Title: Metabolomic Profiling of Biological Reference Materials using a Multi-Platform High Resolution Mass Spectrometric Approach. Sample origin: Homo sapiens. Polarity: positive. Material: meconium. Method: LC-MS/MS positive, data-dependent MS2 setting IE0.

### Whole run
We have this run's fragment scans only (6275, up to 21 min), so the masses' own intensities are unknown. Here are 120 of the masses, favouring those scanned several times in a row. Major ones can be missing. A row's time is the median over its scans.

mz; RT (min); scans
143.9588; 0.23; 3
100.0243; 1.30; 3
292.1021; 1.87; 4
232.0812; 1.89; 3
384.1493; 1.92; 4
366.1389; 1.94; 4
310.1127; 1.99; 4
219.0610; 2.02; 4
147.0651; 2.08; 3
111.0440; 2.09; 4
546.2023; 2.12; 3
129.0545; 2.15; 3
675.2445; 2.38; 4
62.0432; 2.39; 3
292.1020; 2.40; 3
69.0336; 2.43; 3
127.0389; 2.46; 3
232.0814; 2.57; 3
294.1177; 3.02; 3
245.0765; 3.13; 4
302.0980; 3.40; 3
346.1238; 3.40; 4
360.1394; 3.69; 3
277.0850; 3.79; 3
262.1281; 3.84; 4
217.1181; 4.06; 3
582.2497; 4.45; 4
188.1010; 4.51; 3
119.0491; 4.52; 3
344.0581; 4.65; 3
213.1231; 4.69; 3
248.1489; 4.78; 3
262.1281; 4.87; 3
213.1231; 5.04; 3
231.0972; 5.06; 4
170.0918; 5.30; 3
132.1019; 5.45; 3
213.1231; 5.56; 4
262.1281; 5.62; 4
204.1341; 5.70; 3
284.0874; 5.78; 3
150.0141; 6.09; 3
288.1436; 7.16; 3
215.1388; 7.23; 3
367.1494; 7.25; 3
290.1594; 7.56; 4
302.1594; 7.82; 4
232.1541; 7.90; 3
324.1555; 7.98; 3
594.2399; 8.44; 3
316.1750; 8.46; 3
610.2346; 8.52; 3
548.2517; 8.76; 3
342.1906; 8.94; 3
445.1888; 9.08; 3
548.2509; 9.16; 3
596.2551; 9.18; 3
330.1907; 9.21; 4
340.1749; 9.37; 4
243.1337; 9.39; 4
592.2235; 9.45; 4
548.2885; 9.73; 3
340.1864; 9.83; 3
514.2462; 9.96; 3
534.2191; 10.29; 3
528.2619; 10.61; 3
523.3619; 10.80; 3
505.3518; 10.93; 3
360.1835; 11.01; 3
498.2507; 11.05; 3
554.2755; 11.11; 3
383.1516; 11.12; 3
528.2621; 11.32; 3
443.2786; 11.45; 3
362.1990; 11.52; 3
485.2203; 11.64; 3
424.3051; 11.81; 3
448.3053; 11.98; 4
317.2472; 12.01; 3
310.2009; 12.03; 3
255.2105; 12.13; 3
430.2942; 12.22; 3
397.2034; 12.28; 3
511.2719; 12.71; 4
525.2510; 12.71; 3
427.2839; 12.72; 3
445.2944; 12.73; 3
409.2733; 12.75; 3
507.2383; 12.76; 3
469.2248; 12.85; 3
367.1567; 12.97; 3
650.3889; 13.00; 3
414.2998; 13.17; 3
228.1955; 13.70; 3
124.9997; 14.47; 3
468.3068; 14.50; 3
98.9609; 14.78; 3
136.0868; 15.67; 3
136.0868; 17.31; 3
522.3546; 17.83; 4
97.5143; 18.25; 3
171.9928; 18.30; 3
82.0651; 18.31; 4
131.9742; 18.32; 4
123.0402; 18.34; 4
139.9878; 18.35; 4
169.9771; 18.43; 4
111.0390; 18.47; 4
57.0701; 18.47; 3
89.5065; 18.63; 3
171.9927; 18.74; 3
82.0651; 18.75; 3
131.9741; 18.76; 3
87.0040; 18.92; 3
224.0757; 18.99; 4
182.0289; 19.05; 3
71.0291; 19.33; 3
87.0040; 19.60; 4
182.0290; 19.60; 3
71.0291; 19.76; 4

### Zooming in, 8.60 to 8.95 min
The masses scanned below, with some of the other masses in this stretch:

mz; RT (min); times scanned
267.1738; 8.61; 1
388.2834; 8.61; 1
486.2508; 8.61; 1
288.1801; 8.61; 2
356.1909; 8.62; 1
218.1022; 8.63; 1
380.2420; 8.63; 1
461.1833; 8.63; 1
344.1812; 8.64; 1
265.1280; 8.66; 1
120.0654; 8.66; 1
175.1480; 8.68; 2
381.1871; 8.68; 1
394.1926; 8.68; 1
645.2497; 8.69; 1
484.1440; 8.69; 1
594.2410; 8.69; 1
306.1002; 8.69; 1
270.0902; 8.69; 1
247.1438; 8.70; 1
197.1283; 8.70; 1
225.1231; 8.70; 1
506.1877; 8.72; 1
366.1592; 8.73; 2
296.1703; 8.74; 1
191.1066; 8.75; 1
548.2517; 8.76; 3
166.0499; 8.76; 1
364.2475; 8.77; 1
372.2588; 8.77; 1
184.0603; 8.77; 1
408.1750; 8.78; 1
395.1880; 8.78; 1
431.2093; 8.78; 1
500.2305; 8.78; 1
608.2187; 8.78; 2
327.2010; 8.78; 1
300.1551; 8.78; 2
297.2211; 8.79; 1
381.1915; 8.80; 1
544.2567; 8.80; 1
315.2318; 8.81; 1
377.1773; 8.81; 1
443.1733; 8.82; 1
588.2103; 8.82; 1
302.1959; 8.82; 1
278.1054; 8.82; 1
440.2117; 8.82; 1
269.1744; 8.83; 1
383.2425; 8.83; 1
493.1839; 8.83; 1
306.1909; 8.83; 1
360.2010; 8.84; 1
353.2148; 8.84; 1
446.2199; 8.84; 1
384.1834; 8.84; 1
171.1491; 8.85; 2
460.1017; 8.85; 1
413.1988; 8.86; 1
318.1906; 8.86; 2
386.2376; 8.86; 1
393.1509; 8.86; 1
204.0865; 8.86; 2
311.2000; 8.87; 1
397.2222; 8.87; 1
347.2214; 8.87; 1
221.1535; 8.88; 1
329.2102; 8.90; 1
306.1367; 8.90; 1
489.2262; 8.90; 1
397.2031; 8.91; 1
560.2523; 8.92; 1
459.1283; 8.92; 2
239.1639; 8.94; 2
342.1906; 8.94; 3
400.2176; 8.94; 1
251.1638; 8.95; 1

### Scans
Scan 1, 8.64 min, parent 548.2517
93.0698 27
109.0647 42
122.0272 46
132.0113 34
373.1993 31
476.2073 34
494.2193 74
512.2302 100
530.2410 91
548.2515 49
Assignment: Likely formula C25H41NO10S ([M+H]+, ion C25H42NO10S+). (p = 0.78).
Assigned peaks:
  93.0698 C7H9+
  109.0647 C7H9O+
  122.0272 C3H8NO2S+
  132.0113 C4H6NO2S+
  373.1993 C22H29O5+
  476.2073 C22H36O9S+•
  494.2193 C25H36NO7S+
  512.2302 C25H38NO8S+
  530.2410 C25H40NO9S+
  548.2515 C25H42NO10S+ precursor

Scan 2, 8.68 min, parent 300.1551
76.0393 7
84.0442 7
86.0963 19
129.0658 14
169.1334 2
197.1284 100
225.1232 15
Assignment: Likely formula C13H21N3O5 ([M+H]+, ion C13H22N3O5+). (p = 0.79).
Assigned peaks:
  76.0393 C2H6NO2+
  84.0442 C4H6NO+
  86.0963 C5H12N+
  129.0658 C5H9N2O2+
  197.1284 C10H17N2O2+
  225.1232 C11H17N2O3+

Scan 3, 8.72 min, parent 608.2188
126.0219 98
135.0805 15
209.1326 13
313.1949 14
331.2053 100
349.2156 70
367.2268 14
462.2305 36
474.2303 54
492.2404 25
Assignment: Likely formula C26H41NO11S2 ([M+H]+, ion C26H42NO11S2+). (p = 0.93). Class: Steroids and steroid derivatives.
Assigned peaks:
  126.0219 C2H8NO3S+
  135.0805 C9H11O+
  209.1326 C16H17+
  313.1949 C24H25+
  331.2053 C24H27O+
  349.2156 C24H29O2+
  367.2268 C24H31O3+
  462.2305 C25H36NO5S+
  492.2404 C23H40O9S+•

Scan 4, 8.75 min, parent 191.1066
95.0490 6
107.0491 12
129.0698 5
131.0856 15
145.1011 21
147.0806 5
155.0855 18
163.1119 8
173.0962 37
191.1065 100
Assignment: Ion formula C12H15O2+; adduct and structure open. (p = 1.00).
Assigned peaks:
  95.0490 C6H7O+
  107.0491 C7H7O+
  129.0698 C10H9+
  131.0856 C10H11+
  145.1011 C11H13+
  147.0806 C10H11O+
  155.0855 C12H11+
  163.1119 C11H15O+
  173.0962 C12H13O+
  191.1065 C12H15O2+ precursor

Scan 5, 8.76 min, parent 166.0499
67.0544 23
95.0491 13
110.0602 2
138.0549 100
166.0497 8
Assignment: Ion formula C8H8NO3+; adduct and structure open. (p = 0.99).
Assigned peaks:
  67.0544 C5H7+
  95.0491 C6H7O+
  138.0549 C7H8NO2+
  166.0497 C8H8NO3+ precursor

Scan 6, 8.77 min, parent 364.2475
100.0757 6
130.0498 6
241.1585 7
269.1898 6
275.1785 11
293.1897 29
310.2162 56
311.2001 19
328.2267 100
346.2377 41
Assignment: Ion formula C21H34NO4+; adduct and structure open. (p = 0.99).
Assigned peaks:
  100.0757 C5H10NO+
  130.0498 C5H8NO3+
  269.1898 C19H25O+
  275.1785 C21H23+
  293.1897 C21H25O+
  310.2162 C21H28NO+
  311.2001 C21H27O2+
  328.2267 C21H30NO2+
  346.2377 C21H32NO3+

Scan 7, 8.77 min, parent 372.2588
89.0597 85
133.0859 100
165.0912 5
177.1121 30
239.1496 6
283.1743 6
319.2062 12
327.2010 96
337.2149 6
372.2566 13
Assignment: Likely formula C16H34O8 ([M+NH4]+, ion C16H38NO8+). (p = 0.94). Class: Organooxygen compounds.
Structure candidates for C16H34O8 [M+NH4]+, most likely first:
  20% CCOCCOCCOCCOCCOCCOCCOCCO
  80% none of these
Assigned peaks:
  89.0597 C4H9O2+
  133.0859 C6H13O3+
  165.0912 C10H13O2+
  177.1121 C8H17O4+
  239.1496 C10H23O6+
  283.1743 C12H27O7+
  327.2010 C14H31O8+
  372.2566 C16H38NO8+ precursor

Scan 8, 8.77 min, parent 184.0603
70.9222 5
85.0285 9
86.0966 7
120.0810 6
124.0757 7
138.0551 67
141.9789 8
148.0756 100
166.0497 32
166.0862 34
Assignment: Ion formula probably C8H10NO4+.

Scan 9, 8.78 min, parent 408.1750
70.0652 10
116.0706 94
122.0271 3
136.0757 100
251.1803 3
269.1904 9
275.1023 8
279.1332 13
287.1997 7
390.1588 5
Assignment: Likely formula C19H25N3O7 ([M+H]+, ion C19H26N3O7+). (p = 0.95). Class: Carboxylic acids and derivatives.
Structure candidates for C19H25N3O7 [M+H]+, most likely first:
  13% NC(CCC(=O)NC(Cc1ccc(O)cc1)C(=O)N1CCCC1C(=O)O)C(=O)O (in silico)
  4% Tyr-Glu-Pro, NC(Cc1ccc(O)cc1)C(=O)NC(CCC(=O)O)C(=O)N1CCCC1C(=O)O
  83% none of these
Assigned peaks:
  70.0652 C4H8N+
  116.0706 C5H10NO2+
  136.0757 C8H10NO+
  275.1023 C14H15N2O4+
  279.1332 C14H19N2O4+

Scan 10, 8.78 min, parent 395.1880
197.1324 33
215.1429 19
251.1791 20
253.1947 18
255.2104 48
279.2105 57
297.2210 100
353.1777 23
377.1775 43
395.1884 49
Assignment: Ion formula probably C15H32NaO10+. Another ion of the same compound would help confirm this. Some main peaks are unassigned, so the spectrum may be mixed.

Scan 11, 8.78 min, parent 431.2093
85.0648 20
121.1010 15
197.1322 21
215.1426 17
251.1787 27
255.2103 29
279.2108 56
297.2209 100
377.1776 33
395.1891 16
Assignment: Neutral losses: 2 H2O to 395.1891, 3 H2O to 377.1776. Fragments with one fitting formula: 121.1010 C9H13+, 85.0648 C5H9O+. Ranked ion formulas (unconfirmed): C24H32ClN2O3+ 0.13. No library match.

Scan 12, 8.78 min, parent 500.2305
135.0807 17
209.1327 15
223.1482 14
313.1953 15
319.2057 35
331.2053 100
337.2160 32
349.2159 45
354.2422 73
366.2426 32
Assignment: Fragments with one fitting formula: 135.0807 C9H11O+. No formula scored well. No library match.

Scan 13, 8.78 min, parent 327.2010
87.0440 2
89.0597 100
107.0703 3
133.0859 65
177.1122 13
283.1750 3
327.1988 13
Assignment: Ion formula C14H31O8+; adduct and structure open. (p = 1.00).
Assigned peaks:
  89.0597 C4H9O2+
  133.0859 C6H13O3+
  177.1122 C8H17O4+
  327.1988 C14H31O8+ precursor

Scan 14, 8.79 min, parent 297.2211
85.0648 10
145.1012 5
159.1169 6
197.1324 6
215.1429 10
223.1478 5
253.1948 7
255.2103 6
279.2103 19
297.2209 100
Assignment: Ion formula C21H29O+; adduct and structure open. (p = 1.00). Class: Steroids and steroid derivatives.
Assigned peaks:
  85.0648 C5H9O+
  145.1012 C11H13+
  159.1169 C12H15+
  197.1324 C15H17+
  215.1429 C15H19O+
  223.1478 C17H19+
  253.1948 C19H25+
  255.2103 C19H27+
  279.2103 C21H27+
  297.2209 C21H29O+ precursor

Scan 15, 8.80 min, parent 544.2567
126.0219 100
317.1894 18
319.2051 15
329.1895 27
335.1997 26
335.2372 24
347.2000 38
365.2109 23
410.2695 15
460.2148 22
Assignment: Likely formula C26H41NO9S ([M+H]+, ion C26H42NO9S+). (p = 0.89). Class: Steroids and steroid derivatives.
Assigned peaks:
  126.0219 C2H8NO3S+
  317.1894 C23H25O+
  319.2051 C23H27O+
  329.1895 C24H25O+
  335.1997 C23H27O2+
  335.2372 C24H31O+
  347.2000 C24H27O2+
  365.2109 C24H29O3+
  460.2148 C25H34NO5S+

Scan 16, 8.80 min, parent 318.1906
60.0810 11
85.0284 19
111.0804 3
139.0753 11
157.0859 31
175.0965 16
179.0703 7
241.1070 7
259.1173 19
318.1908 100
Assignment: Fragments are those of a acylcarnitine. Mass fits CAR 8:1;O2, C15H27NO6, as [M+H]+. Only the carbons, unsaturation and extra oxygens of the chain are known.
Assigned peaks:
  60.0810 C3H10N+
  85.0284 C4H5O2+
  111.0804 C7H11O+
  139.0753 C8H11O2+
  157.0859 C8H13O3+
  175.0965 C8H15O4+
  241.1070 C12H17O5+
  259.1173 C12H19O6+
  318.1908 C15H28NO6+ precursor

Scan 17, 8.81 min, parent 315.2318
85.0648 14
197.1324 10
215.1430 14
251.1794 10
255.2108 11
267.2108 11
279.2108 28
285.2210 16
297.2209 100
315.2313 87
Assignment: Ion formula C21H31O2+; adduct and structure open. (p = 1.00). Class: Steroids and steroid derivatives.
Assigned peaks:
  85.0648 C5H9O+
  197.1324 C15H17+
  215.1430 C15H19O+
  251.1794 C19H23+
  255.2108 C19H27+
  267.2108 C20H27+
  279.2108 C21H27+
  285.2210 C20H29O+
  297.2209 C21H29O+
  315.2313 C21H31O2+ precursor

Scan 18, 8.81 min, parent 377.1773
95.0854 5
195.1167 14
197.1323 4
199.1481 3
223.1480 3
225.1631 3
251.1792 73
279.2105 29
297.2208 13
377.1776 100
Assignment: Ion formula probably C21H29O4S+. Another ion of the same compound would help confirm this. (p = 0.75).
Assigned peaks:
  95.0854 C7H11+
  195.1167 C15H15+
  197.1323 C15H17+
  199.1481 C15H19+
  223.1480 C17H19+
  225.1631 C17H21+
  251.1792 C19H23+
  279.2105 C21H27+
  297.2208 C21H29O+
  377.1776 C21H29O4S+ precursor

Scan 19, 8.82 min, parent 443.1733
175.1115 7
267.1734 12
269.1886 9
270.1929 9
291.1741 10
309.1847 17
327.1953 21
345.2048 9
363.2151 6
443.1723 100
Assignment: No formula scored well. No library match.

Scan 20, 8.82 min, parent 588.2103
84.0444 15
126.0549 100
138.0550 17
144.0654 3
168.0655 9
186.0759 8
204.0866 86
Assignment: Fragments with one fitting formula: 168.0655 C8H10NO3+, 138.0550 C7H8NO2+, 126.0549 C6H8NO2+, 84.0444 C4H6NO+. Ranked ion formulas (unconfirmed): C22H38NO17+ 0.43. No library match.

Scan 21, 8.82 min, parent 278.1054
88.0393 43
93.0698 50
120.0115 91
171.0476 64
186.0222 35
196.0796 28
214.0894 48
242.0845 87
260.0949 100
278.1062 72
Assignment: Ion formula probably C11H20NO5S+. (p = 0.85).
Assigned peaks:
  88.0393 C3H6NO2+
  93.0698 C7H9+
  120.0115 C3H6NO2S+
  171.0476 C8H11O2S+
  196.0796 C10H14NOS+
  214.0894 C10H16NO2S+
  242.0845 C11H16NO3S+
  260.0949 C11H18NO4S+
  278.1062 C11H20NO5S+ precursor

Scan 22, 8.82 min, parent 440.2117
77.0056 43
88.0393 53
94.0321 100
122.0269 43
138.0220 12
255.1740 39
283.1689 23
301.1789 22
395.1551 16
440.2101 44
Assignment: Neutral losses: C2H7N to 395.1551. Fragments with one fitting formula: 88.0393 C3H6NO2+. No formula scored well. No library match.

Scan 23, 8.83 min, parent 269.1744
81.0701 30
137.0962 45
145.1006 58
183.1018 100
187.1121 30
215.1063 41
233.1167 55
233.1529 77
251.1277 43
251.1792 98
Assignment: Ion formula C15H25O4+; adduct and structure open. (p = 0.98).
Assigned peaks:
  81.0701 C6H9+
  137.0962 C9H13O+
  145.1006 C11H13+
  183.1018 C10H15O3+
  187.1121 C13H15O+
  233.1529 C15H21O2+

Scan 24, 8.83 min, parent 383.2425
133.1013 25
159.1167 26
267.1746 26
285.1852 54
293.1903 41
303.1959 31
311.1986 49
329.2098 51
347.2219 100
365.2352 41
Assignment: The ion is best explained as C21H35O6+.
Assigned peaks:
  133.1013 C10H13+
  159.1167 C12H15+
  267.1746 C19H23O+
  285.1852 C19H25O2+
  293.1903 C21H25O+
  303.1959 C19H27O3+
  329.2098 C21H29O3+
  347.2219 C21H31O4+

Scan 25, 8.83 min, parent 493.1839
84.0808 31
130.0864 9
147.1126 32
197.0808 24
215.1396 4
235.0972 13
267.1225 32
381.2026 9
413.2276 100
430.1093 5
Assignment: Neutral losses: SO3 to 413.2276. Ranked ion formulas (unconfirmed): C19H30N6NaO6S+ 0.64. The first would be C19H30N6O6S as [M+Na]+. Under C19H30N6NaO6S+: fragment formulas: 413.2276 C19H30N6NaO3+, 147.1126 C6H15N2O2+, 130.0864 C6H12NO2+, 84.0808 C5H10N+. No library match.

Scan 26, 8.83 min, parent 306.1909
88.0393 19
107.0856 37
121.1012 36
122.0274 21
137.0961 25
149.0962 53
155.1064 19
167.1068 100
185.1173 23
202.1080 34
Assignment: Likely formula C14H27NO6 ([M+H]+, ion C14H28NO6+). A better scan would help confirm this. (p = 0.87).
Assigned peaks:
  88.0393 C3H6NO2+
  107.0856 C8H11+
  121.1012 C9H13+
  137.0961 C9H13O+
  149.0962 C10H13O+
  155.1064 C9H15O2+
  167.1068 C10H15O2+
  185.1173 C10H17O3+
  202.1080 C9H16NO4+

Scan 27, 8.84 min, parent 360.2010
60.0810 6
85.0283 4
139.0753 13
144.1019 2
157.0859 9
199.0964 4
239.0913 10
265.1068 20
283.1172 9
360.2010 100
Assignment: Likely formula C17H29NO7 ([M+H]+, ion C17H30NO7+). (p = 0.91).
Assigned peaks:
  60.0810 C3H10N+
  85.0283 C4H5O2+
  139.0753 C8H11O2+
  144.1019 C7H14NO2+
  157.0859 C8H13O3+
  199.0964 C10H15O4+
  265.1068 C14H17O5+
  283.1172 C14H19O6+
  360.2010 C17H30NO7+ precursor

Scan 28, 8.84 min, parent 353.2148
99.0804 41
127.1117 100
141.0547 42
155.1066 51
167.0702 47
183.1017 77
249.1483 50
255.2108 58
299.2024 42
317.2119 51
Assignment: Fragments with one fitting formula: 155.1066 C9H15O2+, 141.0547 C7H9O3+, 127.1117 C8H15O+, 99.0804 C6H11O+. Ranked ion formulas (unconfirmed): C20H33O3S+ 0.15. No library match.

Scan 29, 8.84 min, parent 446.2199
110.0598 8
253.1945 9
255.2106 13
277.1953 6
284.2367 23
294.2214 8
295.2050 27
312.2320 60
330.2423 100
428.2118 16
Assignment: Fragments with one fitting formula: 110.0598 C6H8NO+. Ranked ion formulas (unconfirmed): C24H33ClN3O3+ 0.09. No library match.

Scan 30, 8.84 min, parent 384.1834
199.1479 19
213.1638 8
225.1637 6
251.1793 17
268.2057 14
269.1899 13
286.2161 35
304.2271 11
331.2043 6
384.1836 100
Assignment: Likely formula C19H29NO5S ([M+H]+, ion C19H30NO5S+). (p = 0.82). Class: Steroids and steroid derivatives.
Assigned peaks:
  199.1479 C15H19+
  213.1638 C16H21+
  225.1637 C17H21+
  286.2161 C19H28NO+
  304.2271 C19H30NO2+
  384.1836 C19H30NO5S+ precursor

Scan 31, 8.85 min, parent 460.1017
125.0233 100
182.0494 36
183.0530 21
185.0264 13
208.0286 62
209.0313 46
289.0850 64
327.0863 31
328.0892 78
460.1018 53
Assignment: Fragments with one fitting formula: 125.0233 C6H5O3+. No formula scored well. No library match.

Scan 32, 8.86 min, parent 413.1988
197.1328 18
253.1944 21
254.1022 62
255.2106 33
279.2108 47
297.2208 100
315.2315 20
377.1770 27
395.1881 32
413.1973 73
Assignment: Ion formula probably C21H33O6S+. (p = 0.63).
Assigned peaks:
  197.1328 C15H17+
  253.1944 C19H25+
  255.2106 C19H27+
  315.2315 C21H31O2+
  377.1770 C21H29O4S+
  395.1881 C21H31O5S+
  413.1973 C21H33O6S+ precursor

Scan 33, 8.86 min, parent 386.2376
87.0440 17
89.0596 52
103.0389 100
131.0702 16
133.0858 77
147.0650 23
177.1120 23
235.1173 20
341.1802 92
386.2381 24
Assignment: Likely formula C16H32O9 ([M+NH4]+, ion C16H36NO9+). (p = 0.97).
Structure candidates for C16H32O9 [M+NH4]+, most likely first:
  14% CCOC(=O)COCCOCCOCCOCCOCCOCCO
  86% none of these
Assigned peaks:
  87.0440 C4H7O2+
  89.0596 C4H9O2+
  103.0389 C4H7O3+
  131.0702 C6H11O3+
  133.0858 C6H13O3+
  147.0650 C6H11O4+
  177.1120 C8H17O4+
  341.1802 C14H29O9+
  386.2381 C16H36NO9+ precursor

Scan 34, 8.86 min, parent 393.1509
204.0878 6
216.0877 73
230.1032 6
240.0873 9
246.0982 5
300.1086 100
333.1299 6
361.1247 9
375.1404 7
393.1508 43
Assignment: [M+H]+ of C16H20N6O6; best candidate, uncertain: COC(=O)NC(C(=O)OC)C(O)Cc1c(C)nc2n(C)c3nc[nH]c3c(=O)n12. (p = 0.67).
Structure candidates for C16H20N6O6 [M+H]+, most likely first:
  67% COC(=O)NC(C(=O)OC)C(O)Cc1c(C)nc2n(C)c3nc[nH]c3c(=O)n12
  3% COC(=O)NC(CC(O)c1c(C)nc2n(C)c3nc[nH]c3c(=O)n12)C(=O)OC (in silico)
  30% none of these
Assigned peaks:
  204.0878 C9H10N5O+
  216.0877 C10H10N5O+
  230.1032 C11H12N5O+
  246.0982 C11H12N5O2+
  300.1086 C14H14N5O3+
  333.1299 C14H17N6O4+
  361.1247 C15H17N6O5+
  375.1404 C16H19N6O5+
  393.1508 C16H21N6O6+ precursor

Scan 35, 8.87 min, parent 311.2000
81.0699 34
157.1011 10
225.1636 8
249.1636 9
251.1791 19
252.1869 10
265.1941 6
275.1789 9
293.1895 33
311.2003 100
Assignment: Ion formula C21H27O2+; adduct and structure open. (p = 1.00). Class: Steroids and steroid derivatives.
Assigned peaks:
  81.0699 C6H9+
  157.1011 C12H13+
  225.1636 C17H21+
  249.1636 C19H21+
  251.1791 C19H23+
  252.1869 C19H24+•
  265.1941 C20H25+
  275.1789 C21H23+
  293.1895 C21H25O+
  311.2003 C21H27O2+ precursor

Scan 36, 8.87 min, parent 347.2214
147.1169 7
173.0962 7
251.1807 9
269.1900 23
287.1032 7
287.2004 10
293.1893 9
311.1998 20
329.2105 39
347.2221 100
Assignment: Ion formula C21H31O4+; adduct and structure open. (p = 1.00).
Assigned peaks:
  147.1169 C11H15+
  173.0962 C12H13O+
  269.1900 C19H25O+
  287.2004 C19H27O2+
  293.1893 C21H25O+
  311.1998 C21H27O2+
  329.2105 C21H29O3+
  347.2221 C21H31O4+ precursor

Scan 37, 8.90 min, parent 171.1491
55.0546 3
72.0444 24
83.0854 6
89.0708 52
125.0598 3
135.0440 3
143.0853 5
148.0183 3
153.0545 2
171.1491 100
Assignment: Likely formula C9H18N2O ([M+H]+, ion C9H19N2O+). (p = 0.90).
Structure candidates for C9H18N2O [M+H]+, most likely first:
  37% 3-Cyclohexyl-1,1-dimethylurea, CN(C)C(=O)NC1CCCCC1
  63% none of these
Assigned peaks:
  55.0546 C4H7+
  72.0444 C3H6NO+
  83.0854 C6H11+
  89.0708 C3H9N2O+
  171.1491 C9H19N2O+ precursor

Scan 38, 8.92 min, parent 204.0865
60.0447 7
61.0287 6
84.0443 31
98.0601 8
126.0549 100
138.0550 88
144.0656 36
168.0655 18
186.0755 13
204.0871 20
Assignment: Neutral formula C8H15NO6 ([M+H-H2O]+); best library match N-acetylglucosamine, SMILES CC(=O)NC1C(O)OC(CO)C(O)C1O.
Assigned peaks:
  60.0447 C2H6NO+
  61.0287 C2H5O2+
  84.0443 C4H6NO+
  98.0601 C5H8NO+
  126.0549 C6H8NO2+
  138.0550 C7H8NO2+
  144.0656 C6H10NO3+
  168.0655 C8H10NO3+
  186.0755 C8H12NO4+
  204.0871 C8H14NO5+ precursor

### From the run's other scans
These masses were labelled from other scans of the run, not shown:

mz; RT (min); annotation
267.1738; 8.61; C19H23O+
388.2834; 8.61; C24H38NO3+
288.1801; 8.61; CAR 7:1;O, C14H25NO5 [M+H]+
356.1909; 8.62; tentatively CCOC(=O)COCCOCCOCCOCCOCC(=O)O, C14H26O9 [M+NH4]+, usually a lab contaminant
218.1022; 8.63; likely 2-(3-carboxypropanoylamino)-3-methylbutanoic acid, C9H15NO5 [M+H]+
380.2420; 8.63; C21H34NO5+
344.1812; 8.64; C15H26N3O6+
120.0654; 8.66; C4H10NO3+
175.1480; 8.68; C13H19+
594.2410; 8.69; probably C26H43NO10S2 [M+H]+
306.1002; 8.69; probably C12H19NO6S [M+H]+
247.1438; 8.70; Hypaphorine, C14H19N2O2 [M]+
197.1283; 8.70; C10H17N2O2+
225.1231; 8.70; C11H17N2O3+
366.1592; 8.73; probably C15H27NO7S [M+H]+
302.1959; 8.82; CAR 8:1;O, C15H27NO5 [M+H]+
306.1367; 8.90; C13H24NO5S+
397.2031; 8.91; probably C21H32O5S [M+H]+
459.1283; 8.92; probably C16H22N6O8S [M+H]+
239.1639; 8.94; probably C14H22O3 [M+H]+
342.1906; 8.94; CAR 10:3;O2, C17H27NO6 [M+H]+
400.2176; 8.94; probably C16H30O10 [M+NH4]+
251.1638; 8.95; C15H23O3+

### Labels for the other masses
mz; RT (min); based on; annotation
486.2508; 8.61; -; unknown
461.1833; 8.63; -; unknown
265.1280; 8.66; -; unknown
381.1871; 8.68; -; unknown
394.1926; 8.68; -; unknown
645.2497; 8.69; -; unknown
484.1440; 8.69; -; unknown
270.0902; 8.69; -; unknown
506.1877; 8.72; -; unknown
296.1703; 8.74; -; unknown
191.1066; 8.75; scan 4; C12H15O2+
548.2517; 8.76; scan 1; probably C25H41NO10S [M+H]+
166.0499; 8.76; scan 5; C8H8NO3+
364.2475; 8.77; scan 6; C21H34NO4+
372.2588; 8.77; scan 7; probably C16H34O8 [M+NH4]+
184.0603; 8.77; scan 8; tentatively C8H10NO4+
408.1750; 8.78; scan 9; probably C19H25N3O7 [M+H]+
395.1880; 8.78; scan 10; tentatively C15H32NaO10+ (the spectrum may be mixed)
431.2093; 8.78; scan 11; unknown
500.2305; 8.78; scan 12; unknown
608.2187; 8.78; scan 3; probably C26H41NO11S2 [M+H]+
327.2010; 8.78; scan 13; C14H31O8+
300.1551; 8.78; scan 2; probably C13H21N3O5 [M+H]+
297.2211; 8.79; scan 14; C21H29O+
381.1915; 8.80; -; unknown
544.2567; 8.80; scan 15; probably C26H41NO9S [M+H]+
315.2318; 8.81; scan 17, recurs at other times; C21H31O2+ (perhaps background, or a peak's tail)
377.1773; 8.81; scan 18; tentatively C21H29O4S+
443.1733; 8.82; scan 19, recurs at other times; unknown (perhaps background, or a peak's tail)
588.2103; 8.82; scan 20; unknown
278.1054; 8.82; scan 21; tentatively C11H20NO5S+
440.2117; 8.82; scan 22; unknown
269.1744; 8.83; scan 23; C15H25O4+
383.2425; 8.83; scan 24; C21H35O6+
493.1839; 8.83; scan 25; unknown
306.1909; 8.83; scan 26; probably C14H27NO6 [M+H]+
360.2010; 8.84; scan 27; probably C17H29NO7 [M+H]+
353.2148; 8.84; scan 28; unknown
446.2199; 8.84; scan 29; unknown
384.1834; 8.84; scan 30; probably C19H29NO5S [M+H]+
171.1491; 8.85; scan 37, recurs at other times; probably C9H18N2O [M+H]+ (perhaps background, or a peak's tail)
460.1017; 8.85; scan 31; unknown
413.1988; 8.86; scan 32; tentatively C21H33O6S+
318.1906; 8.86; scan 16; CAR 8:1;O2, C15H27NO6 [M+H]+
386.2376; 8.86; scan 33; probably C16H32O9 [M+NH4]+
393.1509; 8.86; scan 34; tentatively COC(=O)NC(C(=O)OC)C(O)Cc1c(C)nc2n(C)c3nc[nH]c3c(=O)n12, C16H20N6O6 [M+H]+
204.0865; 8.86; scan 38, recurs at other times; putatively N-acetylglucosamine, C8H15NO6 [M+H-H2O]+ (perhaps background, or a peak's tail)
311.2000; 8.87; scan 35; C21H27O2+
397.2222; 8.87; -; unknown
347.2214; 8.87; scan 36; C21H31O4+
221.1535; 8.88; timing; probably [M+H-H2O]+ of the molecule that gives 239.1639 (C14H22O3)
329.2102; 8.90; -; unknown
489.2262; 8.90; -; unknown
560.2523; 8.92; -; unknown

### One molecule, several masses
- At 8.94 min, 2 masses probably come from one molecule, C14H22O3: 239.1639 [M+H]+ and 221.1535 [M+H-H2O]+.